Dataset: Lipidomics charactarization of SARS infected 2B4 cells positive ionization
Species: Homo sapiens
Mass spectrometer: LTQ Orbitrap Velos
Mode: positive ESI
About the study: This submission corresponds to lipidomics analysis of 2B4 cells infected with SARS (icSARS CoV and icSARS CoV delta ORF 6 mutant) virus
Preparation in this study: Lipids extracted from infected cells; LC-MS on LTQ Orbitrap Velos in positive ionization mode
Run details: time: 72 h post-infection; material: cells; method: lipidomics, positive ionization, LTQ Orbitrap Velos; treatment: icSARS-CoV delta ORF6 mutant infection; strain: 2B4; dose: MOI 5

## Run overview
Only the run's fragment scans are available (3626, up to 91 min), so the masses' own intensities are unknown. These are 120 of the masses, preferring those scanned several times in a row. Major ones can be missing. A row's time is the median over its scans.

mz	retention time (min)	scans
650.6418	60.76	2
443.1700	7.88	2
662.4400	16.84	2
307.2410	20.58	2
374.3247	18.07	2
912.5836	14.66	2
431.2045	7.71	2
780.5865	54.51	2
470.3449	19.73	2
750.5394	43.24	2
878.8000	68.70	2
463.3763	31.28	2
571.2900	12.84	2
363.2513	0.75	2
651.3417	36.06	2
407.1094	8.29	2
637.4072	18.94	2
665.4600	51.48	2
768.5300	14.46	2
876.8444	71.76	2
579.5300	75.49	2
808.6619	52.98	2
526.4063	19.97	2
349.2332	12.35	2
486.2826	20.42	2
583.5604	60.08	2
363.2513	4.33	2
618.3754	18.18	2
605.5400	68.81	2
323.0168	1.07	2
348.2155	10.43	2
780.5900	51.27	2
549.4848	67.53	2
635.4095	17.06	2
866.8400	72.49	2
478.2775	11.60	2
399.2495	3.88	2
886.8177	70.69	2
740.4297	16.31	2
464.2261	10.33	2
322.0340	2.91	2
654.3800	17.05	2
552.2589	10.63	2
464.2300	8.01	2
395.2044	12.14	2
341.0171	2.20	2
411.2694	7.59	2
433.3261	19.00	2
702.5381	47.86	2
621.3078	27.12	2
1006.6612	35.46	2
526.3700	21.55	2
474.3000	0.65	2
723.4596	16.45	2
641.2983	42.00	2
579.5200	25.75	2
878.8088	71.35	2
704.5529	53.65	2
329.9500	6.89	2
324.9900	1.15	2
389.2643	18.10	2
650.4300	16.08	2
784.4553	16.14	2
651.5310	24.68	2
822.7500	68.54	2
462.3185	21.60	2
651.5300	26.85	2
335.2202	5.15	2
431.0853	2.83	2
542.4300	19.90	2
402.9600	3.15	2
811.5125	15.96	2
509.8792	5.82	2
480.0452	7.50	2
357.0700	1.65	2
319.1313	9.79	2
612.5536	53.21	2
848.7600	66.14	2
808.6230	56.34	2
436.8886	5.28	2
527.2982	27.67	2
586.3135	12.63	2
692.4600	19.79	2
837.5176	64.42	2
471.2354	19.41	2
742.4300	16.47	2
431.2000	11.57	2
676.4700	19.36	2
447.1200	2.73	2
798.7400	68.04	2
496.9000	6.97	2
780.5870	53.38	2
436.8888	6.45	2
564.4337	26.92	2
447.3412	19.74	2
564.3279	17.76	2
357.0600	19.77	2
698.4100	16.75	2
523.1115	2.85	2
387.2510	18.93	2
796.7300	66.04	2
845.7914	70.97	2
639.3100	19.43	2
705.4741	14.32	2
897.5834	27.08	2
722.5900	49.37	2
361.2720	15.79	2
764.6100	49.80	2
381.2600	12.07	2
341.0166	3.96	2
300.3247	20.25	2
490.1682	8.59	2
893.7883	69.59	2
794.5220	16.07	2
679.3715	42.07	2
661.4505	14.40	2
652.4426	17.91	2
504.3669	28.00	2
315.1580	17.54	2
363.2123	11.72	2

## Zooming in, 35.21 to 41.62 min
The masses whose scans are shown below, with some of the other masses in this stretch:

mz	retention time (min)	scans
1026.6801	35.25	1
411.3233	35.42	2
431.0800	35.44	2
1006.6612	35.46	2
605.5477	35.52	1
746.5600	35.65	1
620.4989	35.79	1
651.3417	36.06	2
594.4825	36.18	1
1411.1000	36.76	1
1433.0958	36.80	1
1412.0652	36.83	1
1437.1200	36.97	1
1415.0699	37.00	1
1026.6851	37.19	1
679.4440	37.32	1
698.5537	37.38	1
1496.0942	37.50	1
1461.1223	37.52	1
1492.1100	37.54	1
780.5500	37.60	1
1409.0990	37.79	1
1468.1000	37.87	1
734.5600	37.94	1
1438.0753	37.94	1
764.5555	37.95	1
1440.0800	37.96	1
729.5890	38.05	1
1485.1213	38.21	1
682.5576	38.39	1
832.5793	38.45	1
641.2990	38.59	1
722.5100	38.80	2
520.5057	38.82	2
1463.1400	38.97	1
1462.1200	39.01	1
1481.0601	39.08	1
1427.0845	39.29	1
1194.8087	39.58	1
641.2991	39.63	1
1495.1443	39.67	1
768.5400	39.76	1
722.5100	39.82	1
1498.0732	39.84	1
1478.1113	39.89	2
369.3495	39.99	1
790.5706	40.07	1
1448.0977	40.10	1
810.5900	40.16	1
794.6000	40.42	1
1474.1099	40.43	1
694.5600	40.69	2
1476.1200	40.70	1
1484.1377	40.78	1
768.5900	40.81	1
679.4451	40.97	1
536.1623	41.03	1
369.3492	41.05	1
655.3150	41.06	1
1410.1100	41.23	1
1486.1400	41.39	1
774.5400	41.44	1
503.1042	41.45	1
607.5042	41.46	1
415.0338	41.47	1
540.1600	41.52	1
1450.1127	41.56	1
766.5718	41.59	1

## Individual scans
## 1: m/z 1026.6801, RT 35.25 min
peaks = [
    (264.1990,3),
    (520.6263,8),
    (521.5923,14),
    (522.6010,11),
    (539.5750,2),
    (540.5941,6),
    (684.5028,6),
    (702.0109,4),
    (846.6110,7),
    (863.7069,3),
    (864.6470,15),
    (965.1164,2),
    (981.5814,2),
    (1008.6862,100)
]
Ion formula probably C52H98NO18+. What was isolated is the M+2 isotope of that ion.

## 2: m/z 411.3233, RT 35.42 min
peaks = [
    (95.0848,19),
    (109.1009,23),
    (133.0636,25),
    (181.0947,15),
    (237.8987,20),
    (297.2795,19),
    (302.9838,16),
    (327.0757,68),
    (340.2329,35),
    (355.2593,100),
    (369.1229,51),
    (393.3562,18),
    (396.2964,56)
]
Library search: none. No formula scored well. Fragments with one fitting formula: 109.1009 C8H13+, 95.0848 C7H11+.

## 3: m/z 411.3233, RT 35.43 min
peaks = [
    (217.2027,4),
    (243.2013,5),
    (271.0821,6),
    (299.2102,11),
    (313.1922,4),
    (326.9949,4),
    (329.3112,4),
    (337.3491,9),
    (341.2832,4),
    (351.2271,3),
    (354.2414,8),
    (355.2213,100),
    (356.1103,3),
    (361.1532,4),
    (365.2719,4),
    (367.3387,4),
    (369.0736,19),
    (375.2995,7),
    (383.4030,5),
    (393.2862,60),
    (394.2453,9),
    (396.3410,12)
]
Ion formula probably C28H43O2+. This scan alone may not settle the call.

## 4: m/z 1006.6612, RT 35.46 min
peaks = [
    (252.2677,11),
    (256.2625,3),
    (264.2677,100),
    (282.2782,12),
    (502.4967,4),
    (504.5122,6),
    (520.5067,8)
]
Ion C52H96NO17+, likely [M+H-H2O]+ of C52H97NO18; structure open. (p = 0.98). Likely class: Sphingolipids.
Peak assignments:
  252.2677 C17H34N+
  264.2677 C18H34N+
  282.2782 C18H36NO+
  502.4967 C34H64NO+
  504.5122 C34H66NO+
Candidates for C52H97NO18 [M+H-H2O]+, with the chance of each:
  24% CCCCCCCCCCCCCC=CC(O)C(COC1OC(CO)C(OC2OC(CO)C(OC3OC(CO)C(O)C(O)C3O)C(O)C2O)C(O)C1O)NC(=O)CCCCCCCCCCCCCCC
  6% iGb3Cer d18:1/16:0, CCCCCCCCCCCCCC=CC(O)C(COC1OC(CO)C(OC2OC(CO)C(O)C(OC3OC(CO)C(O)C(O)C3O)C2O)C(O)C1O)NC(=O)CCCCCCCCCCCCCCC
  4% CCCCCCCCCCCCCC=CC(O)C(COC1OC(COC2OC(COC3OC(CO)C(O)C(O)C3O)C(O)C(O)C2O)C(O)C(O)C1O)NC(=O)CCCCCCCCCCCCCCC
  66% something else

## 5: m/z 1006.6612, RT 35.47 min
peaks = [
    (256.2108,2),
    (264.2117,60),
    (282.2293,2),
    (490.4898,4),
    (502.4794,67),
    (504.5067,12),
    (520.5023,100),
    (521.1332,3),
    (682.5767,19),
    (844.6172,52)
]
The ion is C52H96NO17+. This scan alone may not settle the call. Some main peaks are unassigned, so the spectrum may be mixed.

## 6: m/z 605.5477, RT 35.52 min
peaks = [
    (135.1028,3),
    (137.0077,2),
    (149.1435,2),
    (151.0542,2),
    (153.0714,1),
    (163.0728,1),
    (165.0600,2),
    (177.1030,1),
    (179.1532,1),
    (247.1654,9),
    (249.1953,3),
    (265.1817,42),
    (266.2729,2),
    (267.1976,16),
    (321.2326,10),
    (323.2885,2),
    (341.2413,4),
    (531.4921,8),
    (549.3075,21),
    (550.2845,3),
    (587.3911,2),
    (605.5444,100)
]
The ion is C39H73O4+. This scan alone may not settle the call.

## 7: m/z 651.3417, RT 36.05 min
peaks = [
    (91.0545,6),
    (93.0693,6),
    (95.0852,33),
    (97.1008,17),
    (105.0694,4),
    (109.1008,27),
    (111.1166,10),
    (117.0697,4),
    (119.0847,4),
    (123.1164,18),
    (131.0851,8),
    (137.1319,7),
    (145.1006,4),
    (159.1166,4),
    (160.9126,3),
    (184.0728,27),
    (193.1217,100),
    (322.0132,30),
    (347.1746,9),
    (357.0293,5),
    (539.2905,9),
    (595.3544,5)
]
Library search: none. No formula scored well. Fragments with one fitting formula: 137.1319 C10H17+, 131.0851 C10H11+, 123.1164 C9H15+, 111.1166 C8H15+, 109.1008 C8H13+, 97.1008 C7H13+, 95.0852 C7H11+, 93.0693 C7H9+.

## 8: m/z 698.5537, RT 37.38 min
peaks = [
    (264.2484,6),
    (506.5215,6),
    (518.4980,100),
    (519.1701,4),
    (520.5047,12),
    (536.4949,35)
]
The ion is C40H76NO8+. This scan alone may not settle the call.

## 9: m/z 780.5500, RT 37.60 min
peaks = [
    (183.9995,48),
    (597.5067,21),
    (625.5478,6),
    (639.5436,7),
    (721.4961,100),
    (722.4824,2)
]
Ion formula probably C44H79NO8P+. Some main peaks are unassigned, so the spectrum may be mixed.

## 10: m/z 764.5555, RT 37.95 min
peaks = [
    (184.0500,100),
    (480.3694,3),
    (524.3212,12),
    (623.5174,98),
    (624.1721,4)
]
Ion formula probably C44H79NO7P+. This scan alone may not settle the call.

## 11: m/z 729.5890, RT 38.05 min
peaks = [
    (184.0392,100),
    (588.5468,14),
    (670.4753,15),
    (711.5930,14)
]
Ion C41H82N2O6P+, likely [M+H]+ of C41H81N2O6P; structure open. This scan alone may not settle the call. (p = 0.71).
Peak assignments:
  184.0392 C11H6NO2+
  588.5468 C35H75NO3P+

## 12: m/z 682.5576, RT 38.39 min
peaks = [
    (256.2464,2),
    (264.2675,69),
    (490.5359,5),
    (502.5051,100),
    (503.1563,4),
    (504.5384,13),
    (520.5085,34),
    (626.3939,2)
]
Reads as inorganic or metal-containing ion. (p = 0.80)

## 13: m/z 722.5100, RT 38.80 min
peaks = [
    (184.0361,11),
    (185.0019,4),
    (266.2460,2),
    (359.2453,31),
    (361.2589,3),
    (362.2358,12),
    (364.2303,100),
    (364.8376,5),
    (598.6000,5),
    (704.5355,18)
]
The ion is C41H73NO7P+. This scan alone may not settle the call. (p = 0.98).
Peak assignments:
  184.0361 C4H11NO5P+
  359.2453 C22H33NO3+•

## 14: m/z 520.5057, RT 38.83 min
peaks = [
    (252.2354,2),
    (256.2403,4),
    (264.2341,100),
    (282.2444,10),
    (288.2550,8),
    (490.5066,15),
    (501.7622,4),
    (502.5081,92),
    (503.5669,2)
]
The ion is C34H66NO2+. This scan alone may not settle the call.

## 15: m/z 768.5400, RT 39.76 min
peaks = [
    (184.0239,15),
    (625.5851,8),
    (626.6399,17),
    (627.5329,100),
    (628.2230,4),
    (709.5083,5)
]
Tentatively the lipid PE 38:5 (C43H76NO8P, [M+H]+). What was isolated is the M+2 isotope of that ion. (p = 0.68)

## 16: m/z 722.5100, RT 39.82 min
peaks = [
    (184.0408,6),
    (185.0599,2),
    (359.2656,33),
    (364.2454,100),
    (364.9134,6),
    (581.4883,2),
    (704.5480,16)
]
Ion formula probably C41H73NO7P+. This scan alone may not settle the call.

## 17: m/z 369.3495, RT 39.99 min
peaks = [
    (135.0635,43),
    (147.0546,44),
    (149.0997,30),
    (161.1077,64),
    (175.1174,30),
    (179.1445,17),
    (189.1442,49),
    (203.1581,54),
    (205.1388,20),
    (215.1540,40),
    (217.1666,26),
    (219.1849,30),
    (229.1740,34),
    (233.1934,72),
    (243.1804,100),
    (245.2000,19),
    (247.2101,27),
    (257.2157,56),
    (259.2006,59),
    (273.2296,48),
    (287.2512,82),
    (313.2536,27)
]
Ion formula probably C27H45+. This scan alone may not settle the call. Some main peaks are unassigned, so the spectrum may be mixed.

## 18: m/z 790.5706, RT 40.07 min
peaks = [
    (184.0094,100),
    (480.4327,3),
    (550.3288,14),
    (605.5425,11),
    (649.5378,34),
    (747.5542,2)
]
Ion formula probably C46H81NO7P+. This scan alone may not settle the call. Some main peaks are unassigned, so the spectrum may be mixed.

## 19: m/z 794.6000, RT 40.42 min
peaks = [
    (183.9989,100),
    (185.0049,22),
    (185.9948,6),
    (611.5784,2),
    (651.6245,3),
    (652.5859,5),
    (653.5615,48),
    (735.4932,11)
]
Ion formula probably C46H85NO7P+. This scan alone may not settle the call. (p = 0.66).
Peak assignments:
  183.9989 C3H7NO6P+
  185.9948 C6H5NO4P+
  653.5615 C40H78O4P+

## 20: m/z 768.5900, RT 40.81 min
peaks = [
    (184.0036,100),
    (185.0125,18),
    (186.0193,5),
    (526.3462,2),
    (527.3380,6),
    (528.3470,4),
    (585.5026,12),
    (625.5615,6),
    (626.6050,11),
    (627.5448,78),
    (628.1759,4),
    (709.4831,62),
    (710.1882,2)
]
Ion formula probably C44H83NO7P+.

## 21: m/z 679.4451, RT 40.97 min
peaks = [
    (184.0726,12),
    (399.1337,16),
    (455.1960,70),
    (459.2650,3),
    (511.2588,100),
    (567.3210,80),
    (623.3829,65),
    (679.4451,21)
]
Ion C42H64O5P+, likely [M+H]+ of C42H63O5P; structure open. (p = 0.81).
Peak assignments:
  399.1337 C22H24O5P+
  455.1960 C26H32O5P+
  511.2588 C30H40O5P+
  567.3210 C34H48O5P+
  623.3829 C38H56O5P+ (C4H8 lost)
  679.4451 precursor

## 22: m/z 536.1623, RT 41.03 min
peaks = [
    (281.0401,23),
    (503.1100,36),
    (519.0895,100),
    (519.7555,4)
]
Reads as siloxane background ion. This scan alone may not settle the call. (p = 0.93)

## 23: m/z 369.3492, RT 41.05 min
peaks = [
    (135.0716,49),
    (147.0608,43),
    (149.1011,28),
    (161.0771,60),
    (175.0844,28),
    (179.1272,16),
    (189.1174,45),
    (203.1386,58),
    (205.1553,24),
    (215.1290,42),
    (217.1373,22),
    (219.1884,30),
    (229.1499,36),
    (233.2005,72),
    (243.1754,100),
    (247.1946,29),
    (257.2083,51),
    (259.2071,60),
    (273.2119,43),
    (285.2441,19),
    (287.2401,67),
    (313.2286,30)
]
The ion is C27H45+. This scan alone may not settle the call. Some main peaks are unassigned, so the spectrum may be mixed.

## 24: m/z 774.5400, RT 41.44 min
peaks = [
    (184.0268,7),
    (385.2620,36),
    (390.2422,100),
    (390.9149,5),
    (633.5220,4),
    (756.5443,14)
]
The ion is C45H77NO7P+. This scan alone may not settle the call. (p = 0.96).
Peak assignments:
  390.2422 C26H32NO2+
  633.5220 C43H69O3+

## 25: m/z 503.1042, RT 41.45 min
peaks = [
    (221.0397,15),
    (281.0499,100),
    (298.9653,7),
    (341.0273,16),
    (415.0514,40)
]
Reads as siloxane background ion. This scan alone may not settle the call. (p = 0.93)

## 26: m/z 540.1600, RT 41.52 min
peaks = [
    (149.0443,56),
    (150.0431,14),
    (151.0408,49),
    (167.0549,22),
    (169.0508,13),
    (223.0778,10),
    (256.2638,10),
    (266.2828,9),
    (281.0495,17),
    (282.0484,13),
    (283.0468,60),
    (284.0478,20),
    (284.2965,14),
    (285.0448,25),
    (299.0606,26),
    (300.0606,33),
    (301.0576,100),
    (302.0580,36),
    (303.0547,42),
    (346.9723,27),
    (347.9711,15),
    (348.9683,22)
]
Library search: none. No formula scored well. Fragments with one fitting formula: 149.0443 C5H9O5+.

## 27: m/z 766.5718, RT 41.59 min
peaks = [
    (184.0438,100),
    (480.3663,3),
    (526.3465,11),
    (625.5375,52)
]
Ion formula probably C44H81NO7P+. This scan alone may not settle the call.

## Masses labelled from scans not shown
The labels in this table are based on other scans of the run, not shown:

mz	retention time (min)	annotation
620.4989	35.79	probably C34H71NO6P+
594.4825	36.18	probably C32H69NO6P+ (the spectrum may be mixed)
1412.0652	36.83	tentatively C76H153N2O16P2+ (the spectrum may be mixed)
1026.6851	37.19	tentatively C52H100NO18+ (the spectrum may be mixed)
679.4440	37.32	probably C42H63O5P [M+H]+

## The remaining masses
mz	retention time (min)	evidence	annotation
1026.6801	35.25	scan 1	perhaps an isotope peak of C52H98NO18+
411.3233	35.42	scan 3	tentatively C28H43O2+
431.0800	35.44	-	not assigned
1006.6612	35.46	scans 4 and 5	probably C52H97NO18 [M+H-H2O]+
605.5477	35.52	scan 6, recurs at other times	probably C39H73O4+ (perhaps background, or a peak's tail)
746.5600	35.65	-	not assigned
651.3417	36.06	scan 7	not assigned
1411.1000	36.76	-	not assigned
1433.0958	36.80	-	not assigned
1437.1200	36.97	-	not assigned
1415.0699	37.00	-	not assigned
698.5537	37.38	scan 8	probably C40H76NO8+
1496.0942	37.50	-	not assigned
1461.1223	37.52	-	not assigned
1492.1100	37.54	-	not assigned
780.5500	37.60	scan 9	tentatively C44H79NO8P+ (the spectrum may be mixed)
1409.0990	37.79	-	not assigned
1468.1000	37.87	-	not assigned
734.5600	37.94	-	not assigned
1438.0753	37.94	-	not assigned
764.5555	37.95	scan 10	tentatively C44H79NO7P+
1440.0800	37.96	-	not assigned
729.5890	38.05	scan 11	probably C41H81N2O6P [M+H]+
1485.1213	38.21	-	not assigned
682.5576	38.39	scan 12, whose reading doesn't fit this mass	not assigned
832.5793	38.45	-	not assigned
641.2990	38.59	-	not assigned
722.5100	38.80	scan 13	probably C41H73NO7P+
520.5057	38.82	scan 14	probably C34H66NO2+
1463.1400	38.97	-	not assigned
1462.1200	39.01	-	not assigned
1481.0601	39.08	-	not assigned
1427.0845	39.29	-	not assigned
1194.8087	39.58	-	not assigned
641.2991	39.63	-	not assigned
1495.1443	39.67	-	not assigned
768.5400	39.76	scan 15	perhaps an isotope peak of C43H77NO8P+
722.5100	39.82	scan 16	tentatively C41H73NO7P+
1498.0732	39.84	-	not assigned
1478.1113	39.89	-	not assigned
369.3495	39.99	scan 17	tentatively C27H45+ (the spectrum may be mixed)
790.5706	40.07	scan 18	tentatively C46H81NO7P+ (the spectrum may be mixed)
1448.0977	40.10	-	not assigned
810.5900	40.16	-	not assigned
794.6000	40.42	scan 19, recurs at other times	tentatively C46H85NO7P+ (perhaps background, or a peak's tail)
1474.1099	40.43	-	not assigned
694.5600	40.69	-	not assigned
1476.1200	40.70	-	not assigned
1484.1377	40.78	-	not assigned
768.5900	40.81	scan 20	tentatively C44H83NO7P+
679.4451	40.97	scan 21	probably C42H63O5P [M+H]+
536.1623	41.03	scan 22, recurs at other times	probably a siloxane background ion (perhaps background, or a peak's tail)
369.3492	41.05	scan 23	probably C27H45+ (the spectrum may be mixed)
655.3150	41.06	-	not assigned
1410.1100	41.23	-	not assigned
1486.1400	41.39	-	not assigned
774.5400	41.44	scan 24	probably C45H77NO7P+
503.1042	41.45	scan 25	probably a siloxane background ion
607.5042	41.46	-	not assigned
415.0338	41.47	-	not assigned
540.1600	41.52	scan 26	not assigned
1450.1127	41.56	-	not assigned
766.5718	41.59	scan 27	tentatively C44H81NO7P+